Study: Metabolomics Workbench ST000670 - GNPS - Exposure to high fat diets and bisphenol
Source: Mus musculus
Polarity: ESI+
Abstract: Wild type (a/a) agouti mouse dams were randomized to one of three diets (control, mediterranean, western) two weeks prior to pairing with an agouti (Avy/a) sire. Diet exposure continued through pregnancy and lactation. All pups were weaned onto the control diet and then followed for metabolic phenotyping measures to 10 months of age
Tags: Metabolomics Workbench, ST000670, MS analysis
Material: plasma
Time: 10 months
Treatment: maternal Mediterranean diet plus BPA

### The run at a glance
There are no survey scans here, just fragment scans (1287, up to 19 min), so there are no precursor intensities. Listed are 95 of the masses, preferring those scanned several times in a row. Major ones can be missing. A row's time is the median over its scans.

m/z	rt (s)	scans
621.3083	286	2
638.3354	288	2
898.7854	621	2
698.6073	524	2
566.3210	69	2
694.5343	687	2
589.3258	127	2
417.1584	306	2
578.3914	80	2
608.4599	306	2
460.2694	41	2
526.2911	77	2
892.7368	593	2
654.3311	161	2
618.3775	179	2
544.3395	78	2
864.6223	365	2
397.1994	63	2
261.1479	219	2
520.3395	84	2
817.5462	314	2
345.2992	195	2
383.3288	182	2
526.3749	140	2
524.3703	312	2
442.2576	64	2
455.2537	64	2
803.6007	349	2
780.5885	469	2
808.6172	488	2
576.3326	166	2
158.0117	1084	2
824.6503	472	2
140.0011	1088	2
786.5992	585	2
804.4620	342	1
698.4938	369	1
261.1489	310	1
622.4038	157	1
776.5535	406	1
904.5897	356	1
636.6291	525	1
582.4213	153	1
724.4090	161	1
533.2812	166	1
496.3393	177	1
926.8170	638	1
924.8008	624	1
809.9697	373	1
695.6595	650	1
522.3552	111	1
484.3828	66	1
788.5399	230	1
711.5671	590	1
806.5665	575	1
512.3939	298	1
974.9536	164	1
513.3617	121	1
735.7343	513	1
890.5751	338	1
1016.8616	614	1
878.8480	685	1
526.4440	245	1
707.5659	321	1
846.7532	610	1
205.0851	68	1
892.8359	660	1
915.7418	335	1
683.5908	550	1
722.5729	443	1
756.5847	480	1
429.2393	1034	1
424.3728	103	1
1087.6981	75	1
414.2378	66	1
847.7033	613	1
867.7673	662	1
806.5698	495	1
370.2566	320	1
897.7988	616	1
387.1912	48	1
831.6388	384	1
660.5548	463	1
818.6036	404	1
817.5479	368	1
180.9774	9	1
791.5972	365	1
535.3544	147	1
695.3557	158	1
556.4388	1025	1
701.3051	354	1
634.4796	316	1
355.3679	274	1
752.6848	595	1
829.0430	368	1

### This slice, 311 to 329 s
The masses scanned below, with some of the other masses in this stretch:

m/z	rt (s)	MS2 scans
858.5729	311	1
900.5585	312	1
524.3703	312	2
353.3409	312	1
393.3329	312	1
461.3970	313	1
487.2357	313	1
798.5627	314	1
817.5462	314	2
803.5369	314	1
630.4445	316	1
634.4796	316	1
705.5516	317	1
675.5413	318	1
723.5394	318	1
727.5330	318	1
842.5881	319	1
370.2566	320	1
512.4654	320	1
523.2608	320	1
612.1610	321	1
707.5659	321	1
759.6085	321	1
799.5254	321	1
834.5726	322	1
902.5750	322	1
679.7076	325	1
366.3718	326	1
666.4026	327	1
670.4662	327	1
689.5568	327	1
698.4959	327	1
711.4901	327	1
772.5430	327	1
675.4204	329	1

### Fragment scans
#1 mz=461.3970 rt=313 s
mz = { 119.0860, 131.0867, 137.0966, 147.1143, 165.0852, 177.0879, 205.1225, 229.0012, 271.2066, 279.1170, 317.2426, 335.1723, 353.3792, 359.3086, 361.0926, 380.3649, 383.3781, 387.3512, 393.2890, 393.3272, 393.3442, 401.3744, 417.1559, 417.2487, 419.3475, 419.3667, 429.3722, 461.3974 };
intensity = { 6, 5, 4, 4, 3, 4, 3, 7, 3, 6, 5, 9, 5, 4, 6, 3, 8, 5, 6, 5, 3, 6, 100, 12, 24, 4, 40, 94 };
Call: Mass differences fit CH4O to 429.3722. Best ion formula, uncertain: C30H53O3+. This scan alone may not settle the call.

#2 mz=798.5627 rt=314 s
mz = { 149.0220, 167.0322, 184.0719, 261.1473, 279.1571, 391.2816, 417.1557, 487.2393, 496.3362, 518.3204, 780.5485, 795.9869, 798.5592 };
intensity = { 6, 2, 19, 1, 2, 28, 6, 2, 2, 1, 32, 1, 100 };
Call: Mass differences fit H2O to 780.5485. Assigned ions: 780.5485 C44H79NO8P+, 391.2816 C24H39O4+, 184.0719 C5H15NO4P+. C44H81NO9P+; most likely C44H80NO9P as [M+H]+. No structure assigned.

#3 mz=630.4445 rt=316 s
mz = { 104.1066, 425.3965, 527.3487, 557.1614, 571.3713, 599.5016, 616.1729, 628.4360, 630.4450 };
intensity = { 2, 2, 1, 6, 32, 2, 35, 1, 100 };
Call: Mass differences fit C3H9N to 571.3713. Best ion formula, uncertain: C32H66NNaO7P+. This scan alone may not settle the call.

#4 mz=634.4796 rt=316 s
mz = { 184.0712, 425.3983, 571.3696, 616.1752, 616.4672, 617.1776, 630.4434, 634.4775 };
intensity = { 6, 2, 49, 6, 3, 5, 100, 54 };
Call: Best ion formula, uncertain: C34H69NO7P+. Some main peaks are unassigned, so the spectrum may be mixed.

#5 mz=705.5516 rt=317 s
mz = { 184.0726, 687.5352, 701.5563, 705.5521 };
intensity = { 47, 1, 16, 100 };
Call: C38H78N2O7P+; most likely C38H77N2O7P as [M+H]+. No structure assigned.

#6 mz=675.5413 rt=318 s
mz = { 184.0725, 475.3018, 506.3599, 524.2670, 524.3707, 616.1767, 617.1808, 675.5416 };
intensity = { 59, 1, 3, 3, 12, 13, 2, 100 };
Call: Assigned product ions: 506.3599 C26H53NO6P+, 184.0725 C5H15NO4P+. sphingomyelin; SM 32:1;O2; C37H75N2O6P; [M+H]+.

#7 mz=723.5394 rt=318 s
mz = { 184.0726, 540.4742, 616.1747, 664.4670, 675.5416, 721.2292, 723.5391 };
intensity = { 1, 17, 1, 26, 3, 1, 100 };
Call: Mass differences fit C3H9N to 664.4670. C39H77N2NaO6P+; most likely C39H77N2O6P as [M+Na]+. No structure assigned.

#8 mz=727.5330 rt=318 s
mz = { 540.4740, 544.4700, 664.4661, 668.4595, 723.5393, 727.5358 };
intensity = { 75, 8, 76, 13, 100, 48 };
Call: Appears at about the same time as scan 5, and together they fit one molecule, C38H77N2O7P, as [M+H]+ there and [M+Na]+ here. That would make the ion C38H77N2NaO7P+.

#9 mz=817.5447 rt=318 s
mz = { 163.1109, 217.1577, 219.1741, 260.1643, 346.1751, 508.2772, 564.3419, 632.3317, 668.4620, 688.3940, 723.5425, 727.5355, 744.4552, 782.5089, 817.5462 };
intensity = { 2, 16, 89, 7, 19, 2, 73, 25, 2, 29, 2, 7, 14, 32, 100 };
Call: Mass differences fit H2O + NH3 to 782.5089. Fragments: 564.3419 C33H46N3O5+, 219.1741 C15H23O+. C48H73N4O7+; most likely C48H69N3O7 as [M+NH4]+. No structure assigned.
Candidates for C48H69N3O7 [M+NH4]+, with the chance of each:
- CC(C)(C)c1cc(Cn2c(=O)n(Cc3cc(C(C)(C)C)c(O)c(C(C)(C)C)c3)c(=O)n(C(O)c3cc(C(C)(C)C)c(O)c(C(C)(C)C)c3)c2=O)cc(C(C)(C)C)c1O (in silico) 0.12
- CC(C)(C)c1cc(Cn2c(=O)n(Cc3cc(C(C)(C)C)c(O)c(C(C)(C)C)c3)c(=O)n(Cc3cc(C(C)(C)C)c(O)c(C(C)(C)CO)c3)c2=O)cc(C(C)(C)C)c1O (in silico) 0.04
- something else 0.84

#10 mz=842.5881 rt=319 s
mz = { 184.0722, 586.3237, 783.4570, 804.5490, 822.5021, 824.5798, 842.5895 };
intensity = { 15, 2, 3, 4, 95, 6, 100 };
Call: Fragment formulas: 824.5798 C46H83NO9P+, 184.0722 C5H15NO4P+. Best ion formula, uncertain: C46H85NO10P+.

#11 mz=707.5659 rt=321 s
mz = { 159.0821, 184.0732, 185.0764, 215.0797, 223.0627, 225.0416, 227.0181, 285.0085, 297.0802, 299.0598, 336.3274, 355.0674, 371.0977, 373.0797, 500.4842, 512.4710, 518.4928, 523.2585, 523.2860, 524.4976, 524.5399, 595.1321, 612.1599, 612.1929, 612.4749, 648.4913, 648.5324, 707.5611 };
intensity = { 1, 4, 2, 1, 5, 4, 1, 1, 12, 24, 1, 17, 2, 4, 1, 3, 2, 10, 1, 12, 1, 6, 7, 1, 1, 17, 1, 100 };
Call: Likely siloxane background ion.

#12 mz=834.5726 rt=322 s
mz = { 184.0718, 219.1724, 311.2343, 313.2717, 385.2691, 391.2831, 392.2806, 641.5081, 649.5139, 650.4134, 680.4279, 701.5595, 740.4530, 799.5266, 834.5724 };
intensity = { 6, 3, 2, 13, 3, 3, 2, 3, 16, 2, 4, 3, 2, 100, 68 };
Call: Best ion formula, uncertain: C48H76N5O7+. Another ion of the same compound would help confirm this.

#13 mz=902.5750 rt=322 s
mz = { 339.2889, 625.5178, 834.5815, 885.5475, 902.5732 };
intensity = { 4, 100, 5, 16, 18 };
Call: phosphatidylinositol; PI 38:5; C47H81O13P; [M+NH4]+.

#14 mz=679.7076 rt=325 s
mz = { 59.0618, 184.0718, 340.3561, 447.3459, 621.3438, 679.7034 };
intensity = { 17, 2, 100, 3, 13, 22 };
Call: The ion at 340.3561 would be the monomer if this is a proton-bound dimer. Candidate ion formulas, none certain: C44H91N2O2+, score 0.28.

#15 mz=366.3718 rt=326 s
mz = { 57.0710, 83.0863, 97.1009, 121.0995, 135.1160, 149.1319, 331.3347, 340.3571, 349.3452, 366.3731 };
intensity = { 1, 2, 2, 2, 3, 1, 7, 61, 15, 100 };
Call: Mass differences fit NH3 to 349.3452, H2O + NH3 to 331.3347. Peaks explained: 349.3452 C24H45O+, 340.3571 C22H46NO+, 331.3347 C24H43+, 135.1160 C10H15+. Tentatively the lipid FA 24:1 amide (C24H47NO, [M+H]+).

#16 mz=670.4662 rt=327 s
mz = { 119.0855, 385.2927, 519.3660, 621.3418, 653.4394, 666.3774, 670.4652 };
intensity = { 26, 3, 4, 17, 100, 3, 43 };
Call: Mass differences fit NH3 to 653.4394. C40H64NO7+; most likely C40H60O7 as [M+NH4]+. No structure assigned.

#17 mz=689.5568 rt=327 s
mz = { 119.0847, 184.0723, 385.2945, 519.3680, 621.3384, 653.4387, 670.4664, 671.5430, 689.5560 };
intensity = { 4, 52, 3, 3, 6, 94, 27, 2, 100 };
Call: sphingomyelin; SM 33:1;O2; C38H77N2O6P; [M+H]+. Only the total of carbons and double bonds is known.

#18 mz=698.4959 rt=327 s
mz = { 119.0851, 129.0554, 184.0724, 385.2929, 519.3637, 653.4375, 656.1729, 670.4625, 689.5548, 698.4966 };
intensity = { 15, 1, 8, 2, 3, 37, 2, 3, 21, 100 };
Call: Mass differences fit C2H7N to 653.4375. Low-mass fragments fit 119.0851 C9H11+.

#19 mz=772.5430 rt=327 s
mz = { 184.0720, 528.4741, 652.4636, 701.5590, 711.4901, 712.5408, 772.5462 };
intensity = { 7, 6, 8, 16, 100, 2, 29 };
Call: Best ion formula, uncertain: C42H79NO9P+. This scan alone may not settle the call.

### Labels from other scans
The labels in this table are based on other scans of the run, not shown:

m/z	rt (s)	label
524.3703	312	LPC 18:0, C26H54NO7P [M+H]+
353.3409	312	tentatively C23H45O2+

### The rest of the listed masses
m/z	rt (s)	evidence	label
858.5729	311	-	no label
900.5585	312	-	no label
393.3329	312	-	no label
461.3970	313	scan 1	tentatively C30H53O3+
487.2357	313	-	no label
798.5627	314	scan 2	probably C44H80NO9P [M+H]+
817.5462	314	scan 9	probably C48H69N3O7 [M+NH4]+
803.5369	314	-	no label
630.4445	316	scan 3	tentatively C32H66NNaO7P+
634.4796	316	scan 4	tentatively C34H69NO7P+ (the spectrum may be mixed)
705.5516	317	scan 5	probably C38H77N2O7P [M+H]+
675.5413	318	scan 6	SM 32:1;O2, C37H75N2O6P [M+H]+
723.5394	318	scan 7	probably C39H77N2O6P [M+Na]+
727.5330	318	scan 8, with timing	probably [M+Na]+ of the molecule that gives 705.5516 (C38H77N2O7P)
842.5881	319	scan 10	tentatively C46H85NO10P+
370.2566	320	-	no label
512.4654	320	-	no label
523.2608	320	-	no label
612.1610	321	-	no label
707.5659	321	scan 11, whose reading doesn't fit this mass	no label
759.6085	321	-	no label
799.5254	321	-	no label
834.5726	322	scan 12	tentatively C48H76N5O7+
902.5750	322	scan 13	PI 38:5, C47H81O13P [M+NH4]+
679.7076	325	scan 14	no label
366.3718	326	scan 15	tentatively FA 24:1 amide, C24H47NO [M+H]+, usually a lab contaminant
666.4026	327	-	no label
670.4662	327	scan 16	probably C40H60O7 [M+NH4]+
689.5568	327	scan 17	SM 33:1;O2, C38H77N2O6P [M+H]+
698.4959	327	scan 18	no label
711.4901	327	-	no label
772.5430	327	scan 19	tentatively C42H79NO9P+
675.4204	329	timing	probably [M+Na]+ of the molecule that gives 670.4662 (C40H60O7)

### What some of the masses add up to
- At 317 s, 2 masses probably come from one molecule, C38H77N2O7P: 705.5516 [M+H]+ and 727.5330 [M+Na]+.
- At 327 s, 2 masses probably come from one molecule, C40H60O7: 670.4662 [M+NH4]+ and 675.4204 [M+Na]+.